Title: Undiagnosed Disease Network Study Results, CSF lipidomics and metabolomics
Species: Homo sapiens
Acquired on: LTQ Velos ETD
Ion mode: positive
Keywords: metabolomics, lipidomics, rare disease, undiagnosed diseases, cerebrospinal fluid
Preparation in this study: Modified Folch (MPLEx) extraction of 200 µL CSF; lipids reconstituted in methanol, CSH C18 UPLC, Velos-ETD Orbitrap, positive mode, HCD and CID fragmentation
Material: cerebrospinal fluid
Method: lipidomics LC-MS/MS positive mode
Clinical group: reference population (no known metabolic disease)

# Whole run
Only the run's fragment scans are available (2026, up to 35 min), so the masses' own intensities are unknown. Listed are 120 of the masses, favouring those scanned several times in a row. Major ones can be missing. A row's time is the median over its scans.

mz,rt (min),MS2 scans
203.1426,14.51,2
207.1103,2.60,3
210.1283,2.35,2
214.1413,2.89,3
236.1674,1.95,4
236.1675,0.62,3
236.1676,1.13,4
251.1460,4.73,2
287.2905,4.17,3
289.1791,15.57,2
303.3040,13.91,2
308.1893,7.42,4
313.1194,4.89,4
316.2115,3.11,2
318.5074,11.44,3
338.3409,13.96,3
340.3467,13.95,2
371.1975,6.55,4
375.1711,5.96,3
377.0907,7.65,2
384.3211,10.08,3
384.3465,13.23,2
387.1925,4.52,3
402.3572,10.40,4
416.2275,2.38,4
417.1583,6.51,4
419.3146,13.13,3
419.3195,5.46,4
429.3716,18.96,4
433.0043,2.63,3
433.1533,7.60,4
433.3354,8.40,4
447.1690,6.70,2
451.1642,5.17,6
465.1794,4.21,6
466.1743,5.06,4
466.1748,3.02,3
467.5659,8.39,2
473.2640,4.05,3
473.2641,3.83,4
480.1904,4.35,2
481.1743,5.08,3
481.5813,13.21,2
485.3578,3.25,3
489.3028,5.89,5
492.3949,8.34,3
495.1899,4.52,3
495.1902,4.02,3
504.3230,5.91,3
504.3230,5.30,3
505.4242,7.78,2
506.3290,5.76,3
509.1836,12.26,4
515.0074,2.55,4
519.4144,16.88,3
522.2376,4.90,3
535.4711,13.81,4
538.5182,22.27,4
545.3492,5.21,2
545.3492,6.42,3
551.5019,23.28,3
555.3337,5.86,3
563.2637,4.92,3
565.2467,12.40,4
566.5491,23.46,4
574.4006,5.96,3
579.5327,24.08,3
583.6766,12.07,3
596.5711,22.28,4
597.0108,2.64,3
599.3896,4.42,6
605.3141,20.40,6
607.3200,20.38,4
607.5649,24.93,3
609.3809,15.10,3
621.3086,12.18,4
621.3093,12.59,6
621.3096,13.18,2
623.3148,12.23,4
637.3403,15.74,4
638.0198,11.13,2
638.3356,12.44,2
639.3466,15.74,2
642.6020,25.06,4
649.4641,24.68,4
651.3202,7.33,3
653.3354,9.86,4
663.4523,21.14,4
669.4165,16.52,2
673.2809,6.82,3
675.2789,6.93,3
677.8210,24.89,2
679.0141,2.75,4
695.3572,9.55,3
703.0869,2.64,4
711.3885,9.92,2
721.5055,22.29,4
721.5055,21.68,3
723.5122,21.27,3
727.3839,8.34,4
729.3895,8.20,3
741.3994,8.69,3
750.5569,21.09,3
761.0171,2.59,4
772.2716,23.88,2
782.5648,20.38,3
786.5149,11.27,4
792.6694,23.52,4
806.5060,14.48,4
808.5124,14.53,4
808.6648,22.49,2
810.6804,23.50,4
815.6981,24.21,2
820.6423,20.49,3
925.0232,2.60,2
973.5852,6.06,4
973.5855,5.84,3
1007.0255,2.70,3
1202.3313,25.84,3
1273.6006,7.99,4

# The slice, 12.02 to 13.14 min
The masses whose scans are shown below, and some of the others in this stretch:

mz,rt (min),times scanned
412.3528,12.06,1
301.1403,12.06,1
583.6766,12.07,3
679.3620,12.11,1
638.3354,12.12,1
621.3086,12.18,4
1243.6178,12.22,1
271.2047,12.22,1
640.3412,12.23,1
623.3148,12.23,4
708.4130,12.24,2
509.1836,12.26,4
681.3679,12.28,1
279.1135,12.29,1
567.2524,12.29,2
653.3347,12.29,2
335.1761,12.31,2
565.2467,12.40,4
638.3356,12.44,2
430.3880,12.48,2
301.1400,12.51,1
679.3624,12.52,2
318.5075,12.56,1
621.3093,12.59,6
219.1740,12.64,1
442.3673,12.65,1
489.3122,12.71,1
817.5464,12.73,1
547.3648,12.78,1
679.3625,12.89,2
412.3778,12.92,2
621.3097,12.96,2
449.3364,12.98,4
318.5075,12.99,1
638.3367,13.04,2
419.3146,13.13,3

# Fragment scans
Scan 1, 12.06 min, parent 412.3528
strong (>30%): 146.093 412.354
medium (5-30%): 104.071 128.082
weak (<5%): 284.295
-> C23H46N3O3+; most likely C23H45N3O3 as [M+H]+. No structure assigned. Confidence 0.97.
Chance of each structure for C23H45N3O3 [M+H]+:
- 0.13 CCCCCCCCCCCCCCCCCC(=O)NC(=N)N(C)CC(=O)OC (in silico)
- 0.03 CCCCCCCCCCCCCCCCCC(=O)N(CCCC(=O)O)C(=N)N (in silico)
- 0.84 none of these
Annotated peaks:
- 412.354 precursor
- 146.093 C5H12N3O2+
- 128.082 C5H10N3O+
- 104.071 C4H10NO2+

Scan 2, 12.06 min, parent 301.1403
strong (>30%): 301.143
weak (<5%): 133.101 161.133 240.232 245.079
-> Best ion formula, uncertain: C16H22NaO4+. Confidence 0.54.
Chance of each structure for C16H22O4 [M+Na]+:
- 0.36 Dibutyl phthalate, CCCCOC(=O)c1ccccc1C(=O)OCCCC
- 0.64 none of these
Annotated peaks:
- 301.143 precursor
- 245.079 C12H14NaO4+ (C4H8 lost)
- 161.133 C12H17+
- 133.101 C10H13+

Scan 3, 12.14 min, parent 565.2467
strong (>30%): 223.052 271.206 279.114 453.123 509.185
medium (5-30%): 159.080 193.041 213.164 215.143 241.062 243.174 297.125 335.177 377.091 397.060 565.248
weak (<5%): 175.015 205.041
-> Best ion formula, uncertain: C29H43O7P2+. Confidence 0.58.
Annotated peaks:
- 565.248 precursor
- 509.185 C25H35O7P2+ (C4H8 lost)
- 453.123 C21H27O7P2+
- 397.060 C17H19O7P2+
- 377.091 C15H23O7P2+
- 271.206 C19H27O+
- 243.174 C17H23O+
- 241.062 C11H14O4P+
- 215.143 C15H19O+
- 213.164 C16H21+
- 159.080 C11H11O+

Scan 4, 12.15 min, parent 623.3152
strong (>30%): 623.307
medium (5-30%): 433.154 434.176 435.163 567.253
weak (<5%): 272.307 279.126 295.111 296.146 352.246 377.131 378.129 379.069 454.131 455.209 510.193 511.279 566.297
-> C33H51O7P2+; most likely C33H50O7P2 as [M+H]+. No structure assigned. The selected precursor is its M+2 isotope peak. Confidence 0.76.

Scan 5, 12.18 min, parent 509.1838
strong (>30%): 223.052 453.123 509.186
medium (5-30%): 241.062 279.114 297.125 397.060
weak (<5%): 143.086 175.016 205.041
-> Likely metal adduct ion. Confidence 0.66.

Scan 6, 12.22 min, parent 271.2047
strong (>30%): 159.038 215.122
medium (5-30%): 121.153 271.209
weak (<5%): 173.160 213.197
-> Composition C19H27O+; not identified further. A better scan would help confirm this. Much of the strong signal is not assigned to this ion.

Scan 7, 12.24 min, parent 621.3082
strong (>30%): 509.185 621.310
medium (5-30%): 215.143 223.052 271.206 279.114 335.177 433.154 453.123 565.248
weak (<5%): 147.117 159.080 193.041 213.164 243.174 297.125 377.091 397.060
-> C33H51O7P2+; most likely C33H50O7P2 as [M+H]+. No structure assigned. Confidence 0.89. Likely class: Benzene and substituted derivatives. A better scan would help confirm this.
Chance of each structure for C33H50O7P2 [M+H]+:
- 0.29 CC(C)(C)c1ccc(OP2OCC3(CO2)COP(=O)(Oc2ccc(C(C)(C)C)cc2C(C)(C)C)OC3)c(C(C)(C)C)c1
- 0.03 CC(C)(C)c1ccc(OP2(=O)OCC3(CO2)COP(=O)(c2ccc(C(C)(C)C)cc2C(C)(C)C)OC3)c(C(C)(C)C)c1 (in silico)
- 0.68 none of these
Annotated peaks:
- 621.310 precursor
- 565.248 C29H43O7P2+ (C4H8 lost)
- 509.185 C25H35O7P2+
- 453.123 C21H27O7P2+
- 433.154 C19H31O7P2+
- 397.060 C17H19O7P2+
- 377.091 C15H23O7P2+
- 271.206 C19H27O+
- 243.174 C17H23O+
- 215.143 C15H19O+
- 213.164 C16H21+
- 159.080 C11H11O+
- 147.117 C11H15+

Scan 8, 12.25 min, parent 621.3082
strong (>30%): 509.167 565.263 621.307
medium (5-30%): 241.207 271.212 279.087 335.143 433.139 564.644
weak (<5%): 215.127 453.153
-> Composition C33H51O7P2+; not identified further. A better scan would help confirm this.

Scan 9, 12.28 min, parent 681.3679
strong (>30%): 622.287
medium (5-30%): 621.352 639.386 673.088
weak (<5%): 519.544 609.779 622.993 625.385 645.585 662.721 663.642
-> Losses from the precursor: C2H4O2 to 621.352. Candidate ion formulas, none certain: C32H57O15+, score 0.16. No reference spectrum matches.

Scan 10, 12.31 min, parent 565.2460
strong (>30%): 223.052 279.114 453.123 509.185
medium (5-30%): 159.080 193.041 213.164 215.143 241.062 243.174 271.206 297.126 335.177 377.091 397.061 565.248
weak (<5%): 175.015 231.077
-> Best ion formula, uncertain: C29H43O7P2+. Confidence 0.58.
Annotated peaks:
- 565.248 precursor
- 509.185 C25H35O7P2+ (C4H8 lost)
- 453.123 C21H27O7P2+
- 397.061 C17H19O7P2+
- 377.091 C15H23O7P2+
- 271.206 C19H27O+
- 243.174 C17H23O+
- 241.062 C11H14O4P+
- 215.143 C15H19O+
- 213.164 C16H21+
- 159.080 C11H11O+

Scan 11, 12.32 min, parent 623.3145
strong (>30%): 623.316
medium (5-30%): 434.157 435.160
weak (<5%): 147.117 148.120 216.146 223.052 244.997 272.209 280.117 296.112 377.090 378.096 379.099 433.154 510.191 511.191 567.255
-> Best ion formula, uncertain: C33H51O7P2+. The selected precursor is its M+2 isotope peak.

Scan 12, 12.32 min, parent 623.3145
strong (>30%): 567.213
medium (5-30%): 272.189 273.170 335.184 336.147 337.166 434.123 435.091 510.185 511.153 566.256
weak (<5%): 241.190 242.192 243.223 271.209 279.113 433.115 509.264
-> Best ion formula, uncertain: C33H51O7P2+. The selected precursor is its M+2 isotope peak.

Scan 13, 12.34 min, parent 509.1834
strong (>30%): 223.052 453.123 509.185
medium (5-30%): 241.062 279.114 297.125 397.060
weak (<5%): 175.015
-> Likely metal adduct ion. Confidence 0.66.

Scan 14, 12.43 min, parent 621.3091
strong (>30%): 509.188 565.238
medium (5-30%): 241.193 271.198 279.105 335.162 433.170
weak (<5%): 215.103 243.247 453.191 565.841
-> Composition C33H51O7P2+; not identified further. A better scan would help confirm this. Much of the strong signal is not assigned to this ion.

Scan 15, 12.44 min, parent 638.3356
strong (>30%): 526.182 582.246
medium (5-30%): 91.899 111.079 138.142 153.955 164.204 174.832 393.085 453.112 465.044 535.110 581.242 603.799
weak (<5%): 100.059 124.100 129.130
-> Composition C33H54NO7P2+; not identified further. Another ion of the same compound would help confirm this. Much of the strong signal is not assigned to this ion.

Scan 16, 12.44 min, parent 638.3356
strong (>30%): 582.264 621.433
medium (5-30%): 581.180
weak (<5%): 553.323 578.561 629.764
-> Composition C33H54NO7P2+; not identified further. Another ion of the same compound would help confirm this. Much of the strong signal is not assigned to this ion.

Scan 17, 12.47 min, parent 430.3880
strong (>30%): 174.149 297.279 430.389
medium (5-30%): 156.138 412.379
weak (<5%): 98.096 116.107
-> C25H52NO4+; most likely C25H51NO4 as [M+H]+. No structure assigned. Confidence 0.98.
Chance of each structure for C25H51NO4 [M+H]+:
- 0.17 CCCCCCCCCCCCCCCC(=O)OC(C)CN(CC(C)O)CC(C)O (in silico)
- 0.83 none of these
Annotated peaks:
- 430.389 precursor
- 412.379 C25H50NO3+ (H2O lost)
- 297.279 C19H37O2+
- 174.149 C9H20NO2+
- 156.138 C9H18NO+

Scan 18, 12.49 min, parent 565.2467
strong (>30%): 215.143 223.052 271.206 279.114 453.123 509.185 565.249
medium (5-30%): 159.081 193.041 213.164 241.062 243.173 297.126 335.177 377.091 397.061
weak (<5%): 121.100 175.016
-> Best ion formula, uncertain: C29H43O7P2+. Confidence 0.58.
Annotated peaks:
- 565.249 precursor
- 509.185 C25H35O7P2+ (C4H8 lost)
- 453.123 C21H27O7P2+
- 397.061 C17H19O7P2+
- 377.091 C15H23O7P2+
- 271.206 C19H27O+
- 243.173 C17H23O+
- 241.062 C11H14O4P+
- 223.052 C11H12O3P+
- 215.143 C15H19O+
- 213.164 C16H21+
- 175.016 C6H8O4P+
- 159.081 C11H11O+
- 121.100 C9H13+

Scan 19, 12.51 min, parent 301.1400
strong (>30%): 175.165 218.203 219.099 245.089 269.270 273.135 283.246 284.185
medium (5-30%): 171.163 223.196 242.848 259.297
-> Composition C16H22NaO4+; not identified further. A better scan would help confirm this.

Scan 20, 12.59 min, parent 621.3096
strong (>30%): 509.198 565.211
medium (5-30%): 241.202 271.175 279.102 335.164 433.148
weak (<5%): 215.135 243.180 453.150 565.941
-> Composition C33H51O7P2+; not identified further. A better scan would help confirm this. Much of the strong signal is not assigned to this ion.

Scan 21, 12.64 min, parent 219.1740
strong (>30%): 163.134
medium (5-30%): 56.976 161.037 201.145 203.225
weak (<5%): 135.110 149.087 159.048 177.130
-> Best ion formula, uncertain: C15H23O+. A better scan would help confirm this. Much of the strong signal is not assigned to this ion.

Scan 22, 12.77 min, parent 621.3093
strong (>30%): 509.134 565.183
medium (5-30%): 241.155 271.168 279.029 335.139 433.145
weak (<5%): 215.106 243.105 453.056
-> Composition C33H51O7P2+; not identified further. A better scan would help confirm this. Much of the strong signal is not assigned to this ion.

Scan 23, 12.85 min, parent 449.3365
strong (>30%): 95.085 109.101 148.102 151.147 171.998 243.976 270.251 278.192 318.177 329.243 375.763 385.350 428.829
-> Best ion formula, uncertain: C26H45N2O4+. A better scan would help confirm this.

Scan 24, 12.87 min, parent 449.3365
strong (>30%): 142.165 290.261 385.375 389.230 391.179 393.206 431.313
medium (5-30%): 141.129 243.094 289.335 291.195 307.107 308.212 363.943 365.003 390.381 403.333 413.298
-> Best ion formula, uncertain: C26H45N2O4+. A better scan would help confirm this. Much of the strong signal is not assigned to this ion.

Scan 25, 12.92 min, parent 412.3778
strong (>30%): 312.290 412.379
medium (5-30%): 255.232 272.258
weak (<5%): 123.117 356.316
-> Best ion formula, uncertain: C25H50NO3+. A better scan would help confirm this. Confidence 0.67.
Annotated peaks:
- 412.379 precursor
- 356.316 C21H42NO3+ (C4H8 lost)
- 312.290 C19H38NO2+
- 272.258 C16H34NO2+
- 255.232 C16H31O2+

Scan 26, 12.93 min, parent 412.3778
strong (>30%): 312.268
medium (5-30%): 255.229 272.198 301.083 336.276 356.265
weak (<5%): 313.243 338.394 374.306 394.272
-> Composition C25H50NO3+; not identified further. Confidence 0.95. Likely class: Fatty Acyls. A better scan would help confirm this.

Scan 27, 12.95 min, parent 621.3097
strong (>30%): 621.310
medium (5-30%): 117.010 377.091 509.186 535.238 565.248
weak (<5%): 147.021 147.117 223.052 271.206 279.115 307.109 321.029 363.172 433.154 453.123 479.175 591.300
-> C33H51O7P2+; most likely C33H50O7P2 as [M+H]+. No structure assigned. A better scan would help confirm this. Confidence 0.87.
Chance of each structure for C33H50O7P2 [M+H]+:
- 0.29 CC(C)(C)c1ccc(OP2OCC3(CO2)COP(=O)(Oc2ccc(C(C)(C)C)cc2C(C)(C)C)OC3)c(C(C)(C)C)c1
- 0.03 CC(C)(C)c1ccc(OP2(=O)OCC3(CO2)COP(=O)(c2ccc(C(C)(C)C)cc2C(C)(C)C)OC3)c(C(C)(C)C)c1 (in silico)
- 0.68 none of these
Annotated peaks:
- 621.310 precursor
- 591.300 C32H49O6P2+ (CH2O lost)
- 565.248 C29H43O7P2+ (C4H8 lost)
- 535.238 C28H41O6P2+ (C5H10O lost)
- 509.186 C25H35O7P2+
- 479.175 C24H33O6P2+
- 453.123 C21H27O7P2+
- 433.154 C19H31O7P2+
- 377.091 C15H23O7P2+
- 271.206 C19H27O+
- 147.117 C11H15+
- 147.021 C5H8O3P+

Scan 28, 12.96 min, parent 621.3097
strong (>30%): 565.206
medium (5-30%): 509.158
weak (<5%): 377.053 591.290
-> Composition C33H51O7P2+; not identified further. A better scan would help confirm this. Much of the strong signal is not assigned to this ion.

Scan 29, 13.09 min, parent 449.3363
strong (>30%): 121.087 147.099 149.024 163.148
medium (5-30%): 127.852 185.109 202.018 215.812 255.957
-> Best ion formula, uncertain: C26H45N2O4+. A better scan would help confirm this. Confidence 0.80.
Annotated peaks:
- 185.109 C12H13N2+
- 163.148 C12H19+
- 149.024 C8H5O3+
- 121.087 C5H13O3+

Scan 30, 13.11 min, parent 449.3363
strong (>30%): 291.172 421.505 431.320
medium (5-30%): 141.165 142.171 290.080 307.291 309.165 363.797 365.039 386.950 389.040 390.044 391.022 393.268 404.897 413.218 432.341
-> Best ion formula, uncertain: C26H45N2O4+.

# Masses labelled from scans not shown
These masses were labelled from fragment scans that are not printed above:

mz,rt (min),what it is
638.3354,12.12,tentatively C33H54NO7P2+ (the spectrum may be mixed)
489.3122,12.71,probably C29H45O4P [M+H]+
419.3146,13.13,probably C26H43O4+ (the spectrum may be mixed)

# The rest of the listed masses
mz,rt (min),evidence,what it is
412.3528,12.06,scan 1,probably C23H45N3O3 [M+H]+
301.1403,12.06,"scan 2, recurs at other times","tentatively C16H22NaO4+ (perhaps background, or a peak's tail)"
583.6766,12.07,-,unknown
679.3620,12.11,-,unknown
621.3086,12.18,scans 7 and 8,probably C33H50O7P2 [M+H]+
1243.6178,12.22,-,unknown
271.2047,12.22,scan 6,probably C19H27O+ (the spectrum may be mixed)
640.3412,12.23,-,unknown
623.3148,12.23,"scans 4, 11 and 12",perhaps an isotope peak of C33H51O7P2+
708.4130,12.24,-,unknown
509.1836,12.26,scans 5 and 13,probably a metal adduct ion
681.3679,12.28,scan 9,unknown
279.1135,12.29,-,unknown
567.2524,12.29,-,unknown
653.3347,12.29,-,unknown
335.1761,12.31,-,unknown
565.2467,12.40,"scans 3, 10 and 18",tentatively C29H43O7P2+
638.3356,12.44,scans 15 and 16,probably C33H54NO7P2+ (the spectrum may be mixed)
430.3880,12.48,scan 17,probably C25H51NO4 [M+H]+
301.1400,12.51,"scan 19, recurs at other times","probably C16H22NaO4+ (perhaps background, or a peak's tail)"
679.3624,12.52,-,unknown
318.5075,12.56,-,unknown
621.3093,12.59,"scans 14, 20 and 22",probably C33H51O7P2+ (the spectrum may be mixed)
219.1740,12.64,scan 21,tentatively C15H23O+ (the spectrum may be mixed)
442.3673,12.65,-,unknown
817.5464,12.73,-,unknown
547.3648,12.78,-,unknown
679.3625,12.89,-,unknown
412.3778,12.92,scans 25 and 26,tentatively C25H50NO3+
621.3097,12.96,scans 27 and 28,probably C33H50O7P2 [M+H]+
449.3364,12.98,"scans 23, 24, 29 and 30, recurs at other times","tentatively C26H45N2O4+ (perhaps background, or a peak's tail)"
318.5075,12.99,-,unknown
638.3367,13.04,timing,probably [M+NH4]+ of the molecule that gives 621.3097 (C33H50O7P2)

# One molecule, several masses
- At 12.96 min, 2 masses probably come from one molecule, C33H50O7P2: 621.3097 [M+H]+ and 638.3367 [M+NH4]+.